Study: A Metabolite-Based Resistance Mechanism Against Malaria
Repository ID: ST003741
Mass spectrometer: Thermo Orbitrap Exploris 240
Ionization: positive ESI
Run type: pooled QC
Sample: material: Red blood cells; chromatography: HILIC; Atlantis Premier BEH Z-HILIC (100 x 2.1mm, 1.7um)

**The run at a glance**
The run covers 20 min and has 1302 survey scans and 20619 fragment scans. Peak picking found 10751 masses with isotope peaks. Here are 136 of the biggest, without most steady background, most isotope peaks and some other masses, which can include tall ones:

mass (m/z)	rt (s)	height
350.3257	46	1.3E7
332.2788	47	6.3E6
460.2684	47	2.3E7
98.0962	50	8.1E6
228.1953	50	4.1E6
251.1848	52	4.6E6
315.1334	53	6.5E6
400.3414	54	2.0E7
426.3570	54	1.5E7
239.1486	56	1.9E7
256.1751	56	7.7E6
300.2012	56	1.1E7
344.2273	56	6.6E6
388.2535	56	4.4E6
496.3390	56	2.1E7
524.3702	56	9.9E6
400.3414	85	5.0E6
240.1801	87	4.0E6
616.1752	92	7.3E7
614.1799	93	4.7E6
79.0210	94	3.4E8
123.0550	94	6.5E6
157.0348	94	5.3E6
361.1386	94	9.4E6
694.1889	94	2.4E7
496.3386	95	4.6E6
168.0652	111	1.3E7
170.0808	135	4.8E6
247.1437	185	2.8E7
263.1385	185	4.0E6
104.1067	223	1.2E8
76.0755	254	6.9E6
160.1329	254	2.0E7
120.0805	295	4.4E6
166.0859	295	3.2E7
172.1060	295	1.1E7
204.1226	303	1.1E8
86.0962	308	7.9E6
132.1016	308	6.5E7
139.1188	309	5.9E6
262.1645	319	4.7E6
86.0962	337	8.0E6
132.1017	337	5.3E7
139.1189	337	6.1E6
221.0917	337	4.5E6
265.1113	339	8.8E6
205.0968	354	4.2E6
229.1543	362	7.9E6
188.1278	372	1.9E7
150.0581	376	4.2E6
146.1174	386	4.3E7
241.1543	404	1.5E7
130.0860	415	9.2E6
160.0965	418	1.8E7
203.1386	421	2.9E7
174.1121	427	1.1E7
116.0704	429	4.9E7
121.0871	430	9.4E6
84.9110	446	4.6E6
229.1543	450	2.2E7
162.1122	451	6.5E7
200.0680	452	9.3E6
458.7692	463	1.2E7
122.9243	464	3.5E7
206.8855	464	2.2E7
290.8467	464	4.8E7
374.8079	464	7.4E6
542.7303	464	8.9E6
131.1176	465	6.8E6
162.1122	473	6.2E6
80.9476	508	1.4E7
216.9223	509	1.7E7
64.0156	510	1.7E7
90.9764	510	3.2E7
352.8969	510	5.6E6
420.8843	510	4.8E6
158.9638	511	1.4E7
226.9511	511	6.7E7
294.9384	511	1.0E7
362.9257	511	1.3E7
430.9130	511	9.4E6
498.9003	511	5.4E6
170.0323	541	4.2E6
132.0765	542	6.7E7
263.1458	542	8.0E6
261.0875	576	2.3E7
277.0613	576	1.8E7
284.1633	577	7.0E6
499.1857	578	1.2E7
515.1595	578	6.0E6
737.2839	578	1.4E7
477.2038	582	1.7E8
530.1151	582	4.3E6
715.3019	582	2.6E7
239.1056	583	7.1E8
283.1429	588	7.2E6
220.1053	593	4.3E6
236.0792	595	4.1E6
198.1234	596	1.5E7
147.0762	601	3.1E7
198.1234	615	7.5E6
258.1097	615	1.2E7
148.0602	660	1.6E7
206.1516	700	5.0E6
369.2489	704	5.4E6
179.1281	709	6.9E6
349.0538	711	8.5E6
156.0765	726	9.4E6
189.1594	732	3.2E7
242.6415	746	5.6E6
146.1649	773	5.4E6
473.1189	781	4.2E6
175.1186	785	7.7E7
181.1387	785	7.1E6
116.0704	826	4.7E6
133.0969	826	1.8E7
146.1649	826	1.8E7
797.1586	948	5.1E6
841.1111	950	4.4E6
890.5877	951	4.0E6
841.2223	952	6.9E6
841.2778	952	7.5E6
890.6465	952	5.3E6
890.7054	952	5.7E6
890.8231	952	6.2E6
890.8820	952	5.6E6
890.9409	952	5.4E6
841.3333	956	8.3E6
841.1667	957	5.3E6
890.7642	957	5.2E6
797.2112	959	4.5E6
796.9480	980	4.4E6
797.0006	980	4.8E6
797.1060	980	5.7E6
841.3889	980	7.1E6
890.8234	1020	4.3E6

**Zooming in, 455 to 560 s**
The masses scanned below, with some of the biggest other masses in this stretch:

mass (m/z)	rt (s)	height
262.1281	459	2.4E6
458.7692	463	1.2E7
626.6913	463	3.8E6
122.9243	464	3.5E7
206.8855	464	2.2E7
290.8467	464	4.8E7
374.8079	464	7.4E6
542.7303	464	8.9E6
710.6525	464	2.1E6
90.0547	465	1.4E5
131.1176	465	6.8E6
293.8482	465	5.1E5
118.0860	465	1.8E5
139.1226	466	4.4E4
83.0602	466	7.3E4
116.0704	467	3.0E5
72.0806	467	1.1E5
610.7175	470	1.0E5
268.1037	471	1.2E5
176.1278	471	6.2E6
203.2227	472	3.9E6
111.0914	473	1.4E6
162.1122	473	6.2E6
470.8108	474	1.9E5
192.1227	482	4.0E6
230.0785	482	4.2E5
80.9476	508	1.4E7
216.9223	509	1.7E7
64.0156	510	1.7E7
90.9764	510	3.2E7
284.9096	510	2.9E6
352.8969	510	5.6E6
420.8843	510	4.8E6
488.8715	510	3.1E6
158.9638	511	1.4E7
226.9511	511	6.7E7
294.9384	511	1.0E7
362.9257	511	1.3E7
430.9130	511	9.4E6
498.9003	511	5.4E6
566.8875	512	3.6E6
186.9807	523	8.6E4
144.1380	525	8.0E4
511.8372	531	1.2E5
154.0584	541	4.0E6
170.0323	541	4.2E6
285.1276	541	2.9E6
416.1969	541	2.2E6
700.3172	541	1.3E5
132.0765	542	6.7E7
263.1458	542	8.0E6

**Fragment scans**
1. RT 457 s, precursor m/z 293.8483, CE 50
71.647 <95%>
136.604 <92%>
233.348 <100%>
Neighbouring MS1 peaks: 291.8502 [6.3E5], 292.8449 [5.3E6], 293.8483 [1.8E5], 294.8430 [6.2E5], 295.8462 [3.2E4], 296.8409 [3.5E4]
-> Likely inorganic or metal-containing ion. This scan alone may not settle the call.

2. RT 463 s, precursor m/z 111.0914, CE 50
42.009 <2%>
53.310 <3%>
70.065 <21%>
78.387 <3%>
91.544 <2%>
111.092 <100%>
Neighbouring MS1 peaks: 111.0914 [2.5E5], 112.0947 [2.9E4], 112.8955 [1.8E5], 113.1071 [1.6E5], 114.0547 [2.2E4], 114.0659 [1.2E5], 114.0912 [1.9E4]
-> The ion is C6H11N2+. This scan alone may not settle the call.
Peak assignments:
- 70.065 C4H8N+ loss of C2H3N
- 111.092 C6H11N2+ precursor

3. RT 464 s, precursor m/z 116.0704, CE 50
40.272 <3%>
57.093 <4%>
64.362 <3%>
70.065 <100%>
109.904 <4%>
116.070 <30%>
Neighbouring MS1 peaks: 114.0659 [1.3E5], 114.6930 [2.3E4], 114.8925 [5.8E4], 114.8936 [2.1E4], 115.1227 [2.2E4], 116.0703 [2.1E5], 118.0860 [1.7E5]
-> Likely formula C5H9NO2 ([M+H]+, ion C5H10NO2+). Likely class: Carboxylic acids and derivatives. This scan alone may not settle the call.
Peak assignments:
- 70.065 C4H8N+ loss of CH2O2
- 116.070 C5H10NO2+ precursor
Possible structures for C5H9NO2 [M+H]+ (probability):
- Proline, O=C(O)C1CCCN1: 33%
- Allylglycine, C=CCC(N)C(=O)O: 3%
- none of these: 64%

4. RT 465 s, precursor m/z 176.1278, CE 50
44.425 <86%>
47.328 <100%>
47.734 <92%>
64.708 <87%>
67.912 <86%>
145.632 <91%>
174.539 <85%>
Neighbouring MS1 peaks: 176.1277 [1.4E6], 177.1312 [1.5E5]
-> The ion is C8H18NO3+. This scan alone may not settle the call. Much of the strong signal is not assigned to this ion.

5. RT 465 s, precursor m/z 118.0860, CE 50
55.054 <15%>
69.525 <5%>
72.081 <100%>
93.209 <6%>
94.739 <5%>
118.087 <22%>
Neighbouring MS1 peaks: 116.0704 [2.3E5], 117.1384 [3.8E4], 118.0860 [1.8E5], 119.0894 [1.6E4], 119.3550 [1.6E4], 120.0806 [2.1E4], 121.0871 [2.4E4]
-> The ion is C5H12NO2+.
Peak assignments:
- 55.054 C4H7+ loss of CH5NO2
- 72.081 C4H10N+ loss of CH2O2
- 118.087 C5H12NO2+ precursor

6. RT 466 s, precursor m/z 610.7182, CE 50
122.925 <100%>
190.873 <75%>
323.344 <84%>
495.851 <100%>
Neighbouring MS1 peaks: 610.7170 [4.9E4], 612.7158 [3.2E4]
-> Likely inorganic or metal-containing ion.

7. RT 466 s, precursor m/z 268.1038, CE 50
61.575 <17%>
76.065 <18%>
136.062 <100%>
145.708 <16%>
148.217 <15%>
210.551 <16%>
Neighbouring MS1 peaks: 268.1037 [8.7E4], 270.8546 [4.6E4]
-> The ion is C10H14N5O4+. This scan alone may not settle the call.
Peak assignments:
- 136.062 C5H6N5+
Possible structures for C10H13N5O4 [M+H]+ (probability):
- Adenosine, Nc1ncnc2c1ncn2C1OC(CO)C(O)C1O: 24%
- 2-(hydroxymethyl)-5-(2-imino-1H-purin-9-yl)oxolane-3,4-diol, N=c1nc2c(c[nH]1)ncn2C1OC(CO)C(O)C1O: 4%
- none of these: 72%

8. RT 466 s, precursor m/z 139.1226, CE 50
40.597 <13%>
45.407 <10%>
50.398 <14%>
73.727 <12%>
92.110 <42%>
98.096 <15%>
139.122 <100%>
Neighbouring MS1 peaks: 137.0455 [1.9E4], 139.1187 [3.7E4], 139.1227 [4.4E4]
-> The ion is C8H15N2+. This scan alone may not settle the call.

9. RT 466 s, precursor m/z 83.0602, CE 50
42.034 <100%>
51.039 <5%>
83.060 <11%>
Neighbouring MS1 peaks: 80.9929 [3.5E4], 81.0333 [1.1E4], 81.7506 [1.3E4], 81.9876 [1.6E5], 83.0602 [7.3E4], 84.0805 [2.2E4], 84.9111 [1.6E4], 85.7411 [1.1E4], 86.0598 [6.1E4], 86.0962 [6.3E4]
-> The ion is C4H7N2+. This scan alone may not settle the call.
Peak assignments:
- 42.034 C2H4N+ loss of C2H3N
- 83.060 C4H7N2+ precursor

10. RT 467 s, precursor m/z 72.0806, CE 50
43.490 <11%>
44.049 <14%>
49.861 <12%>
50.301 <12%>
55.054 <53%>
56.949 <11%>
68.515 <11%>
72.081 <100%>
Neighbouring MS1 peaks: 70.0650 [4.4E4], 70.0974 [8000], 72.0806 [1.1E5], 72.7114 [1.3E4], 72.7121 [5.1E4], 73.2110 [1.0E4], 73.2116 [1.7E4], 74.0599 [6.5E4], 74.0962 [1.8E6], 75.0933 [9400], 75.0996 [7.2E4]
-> Likely formula C4H9N ([M+H]+, ion C4H10N+).
Peak assignments:
- 44.049 C2H6N+ loss of C2H4
- 55.054 C4H7+ loss of NH3
- 72.081 C4H10N+ precursor
Possible structures for C4H9N [M+H]+ (probability):
- Pyrrolidine, C1CCNC1: 18%
- N-methylprop-1-en-2-amine, C=C(C)NC: 3%
- none of these: 79%

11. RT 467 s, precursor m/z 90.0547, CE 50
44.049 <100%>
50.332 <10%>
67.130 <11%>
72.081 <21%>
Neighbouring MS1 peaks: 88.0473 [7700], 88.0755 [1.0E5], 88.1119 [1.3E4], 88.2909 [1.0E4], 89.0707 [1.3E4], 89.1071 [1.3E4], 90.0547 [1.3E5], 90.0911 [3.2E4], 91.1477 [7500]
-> Tentatively Alanine, CC(N)C(=O)O (C3H7NO2, [M+H]+). Likely class: Carboxylic acids and derivatives.
Peak assignments:
- 44.049 C2H6N+ loss of CH2O2
Possible structures for C3H7NO2 [M+H]+ (probability):
- Alanine, CC(N)C(=O)O: 51%
- Sarcosine, CNCC(=O)O: 13%
- none of these: 36%

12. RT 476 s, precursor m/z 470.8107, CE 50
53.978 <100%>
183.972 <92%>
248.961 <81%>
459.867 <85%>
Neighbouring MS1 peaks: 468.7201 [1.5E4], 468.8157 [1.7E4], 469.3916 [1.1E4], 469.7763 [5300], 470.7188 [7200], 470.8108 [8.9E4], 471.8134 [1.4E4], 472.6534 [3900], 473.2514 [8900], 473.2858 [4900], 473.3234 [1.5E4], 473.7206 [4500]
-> Likely inorganic or metal-containing ion.

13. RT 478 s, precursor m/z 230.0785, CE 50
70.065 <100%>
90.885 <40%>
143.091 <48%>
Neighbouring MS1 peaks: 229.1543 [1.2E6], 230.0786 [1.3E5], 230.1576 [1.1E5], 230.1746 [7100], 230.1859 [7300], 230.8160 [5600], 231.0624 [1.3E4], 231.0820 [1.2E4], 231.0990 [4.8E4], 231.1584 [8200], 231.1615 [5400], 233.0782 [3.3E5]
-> The ion is C8H17KNO4+. This ion alone may not settle the call.
Peak assignments:
- 70.065 C4H8N+

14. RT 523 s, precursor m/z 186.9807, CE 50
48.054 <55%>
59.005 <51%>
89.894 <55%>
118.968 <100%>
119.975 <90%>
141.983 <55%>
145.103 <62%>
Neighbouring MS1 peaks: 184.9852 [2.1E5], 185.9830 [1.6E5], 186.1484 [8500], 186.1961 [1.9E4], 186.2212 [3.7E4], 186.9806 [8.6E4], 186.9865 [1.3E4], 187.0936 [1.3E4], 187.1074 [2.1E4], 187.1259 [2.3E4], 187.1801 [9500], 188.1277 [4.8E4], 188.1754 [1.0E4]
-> Likely inorganic or metal-containing ion. The spectrum may be mixed.

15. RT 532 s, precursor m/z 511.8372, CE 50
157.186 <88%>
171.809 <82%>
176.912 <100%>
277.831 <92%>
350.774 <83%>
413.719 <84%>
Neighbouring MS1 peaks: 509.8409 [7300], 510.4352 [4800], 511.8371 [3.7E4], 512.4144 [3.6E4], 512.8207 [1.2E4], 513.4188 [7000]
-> Likely inorganic or metal-containing ion.

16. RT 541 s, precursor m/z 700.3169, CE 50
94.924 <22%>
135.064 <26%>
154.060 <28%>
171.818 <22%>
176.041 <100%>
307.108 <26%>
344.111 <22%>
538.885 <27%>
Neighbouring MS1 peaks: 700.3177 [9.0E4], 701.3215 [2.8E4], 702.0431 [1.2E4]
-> Formula: undetermined. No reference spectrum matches.

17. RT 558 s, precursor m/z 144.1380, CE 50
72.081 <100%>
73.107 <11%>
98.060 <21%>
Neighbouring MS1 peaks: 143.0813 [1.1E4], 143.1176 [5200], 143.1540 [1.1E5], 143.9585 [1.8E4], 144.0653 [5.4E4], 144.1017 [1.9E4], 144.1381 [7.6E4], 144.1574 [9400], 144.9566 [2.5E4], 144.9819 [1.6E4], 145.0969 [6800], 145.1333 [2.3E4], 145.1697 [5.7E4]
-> Likely formula C8H17NO ([M+H]+, ion C8H18NO+). The spectrum may be mixed.
Peak assignments:
- 72.081 C4H10N+ loss of C4H8O

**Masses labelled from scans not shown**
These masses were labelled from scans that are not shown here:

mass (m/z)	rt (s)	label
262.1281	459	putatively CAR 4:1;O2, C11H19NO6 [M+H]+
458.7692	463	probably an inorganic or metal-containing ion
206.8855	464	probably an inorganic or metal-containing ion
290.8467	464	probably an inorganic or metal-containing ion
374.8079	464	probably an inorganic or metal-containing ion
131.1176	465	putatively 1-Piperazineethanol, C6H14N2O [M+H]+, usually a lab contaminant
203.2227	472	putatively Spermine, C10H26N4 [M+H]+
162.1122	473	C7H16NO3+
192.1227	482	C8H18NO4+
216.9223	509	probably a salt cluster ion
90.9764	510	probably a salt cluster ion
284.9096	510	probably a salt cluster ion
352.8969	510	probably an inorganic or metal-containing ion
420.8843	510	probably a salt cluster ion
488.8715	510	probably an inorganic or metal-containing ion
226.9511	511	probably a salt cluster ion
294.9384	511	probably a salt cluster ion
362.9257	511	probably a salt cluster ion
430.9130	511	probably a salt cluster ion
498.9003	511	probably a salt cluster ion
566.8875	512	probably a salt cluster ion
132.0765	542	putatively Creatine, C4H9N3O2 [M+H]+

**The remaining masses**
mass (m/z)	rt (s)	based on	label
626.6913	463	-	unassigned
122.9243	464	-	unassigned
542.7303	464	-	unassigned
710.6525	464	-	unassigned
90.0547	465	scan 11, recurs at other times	tentatively Alanine, C3H7NO2 [M+H]+ (perhaps background, or a peak's tail)
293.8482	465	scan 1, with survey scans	probably an isotope peak of 290.8467
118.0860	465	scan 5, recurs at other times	C5H12NO2+ (perhaps background, or a peak's tail)
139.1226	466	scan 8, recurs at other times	probably C8H15N2+ (perhaps background, or a peak's tail)
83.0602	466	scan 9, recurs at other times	probably C4H7N2+ (perhaps background, or a peak's tail)
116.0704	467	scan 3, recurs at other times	probably C5H9NO2 [M+H]+ (perhaps background, or a peak's tail)
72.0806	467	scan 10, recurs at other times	probably C4H9N [M+H]+ (perhaps background, or a peak's tail)
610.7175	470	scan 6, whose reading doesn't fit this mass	unassigned
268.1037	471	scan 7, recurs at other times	probably C10H14N5O4+ (perhaps background, or a peak's tail)
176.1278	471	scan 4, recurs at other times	probably C8H18NO3+ (the spectrum may be mixed) (perhaps background, or a peak's tail)
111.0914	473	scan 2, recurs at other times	probably C6H11N2+ (perhaps background, or a peak's tail)
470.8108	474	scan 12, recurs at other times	probably an inorganic or metal-containing ion (perhaps background, or a peak's tail)
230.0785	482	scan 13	probably C8H17KNO4+
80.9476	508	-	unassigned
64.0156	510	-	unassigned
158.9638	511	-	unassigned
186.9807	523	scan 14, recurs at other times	probably an inorganic or metal-containing ion (perhaps background, or a peak's tail)
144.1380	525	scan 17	probably C8H17NO [M+H]+ (the spectrum may be mixed)
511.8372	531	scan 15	probably an inorganic or metal-containing ion
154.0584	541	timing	probably [M+Na]+ of the molecule that gives 132.0765 (putatively Creatine)
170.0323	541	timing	probably [M+K]+ of the molecule that gives 132.0765 (putatively Creatine)
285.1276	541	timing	probably [2M+Na]+ of the molecule that gives 132.0765 (putatively Creatine)
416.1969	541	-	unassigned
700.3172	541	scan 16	unassigned
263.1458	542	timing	probably [2M+H]+ of the molecule that gives 132.0765 (putatively Creatine)

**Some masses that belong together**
- At 542 s, 5 masses probably come from one molecule, putatively Creatine (C4H9N3O2): 132.0765 [M+H]+, 154.0584 [M+Na]+, 170.0323 [M+K]+, 263.1458 [2M+H]+ and 285.1276 [2M+Na]+.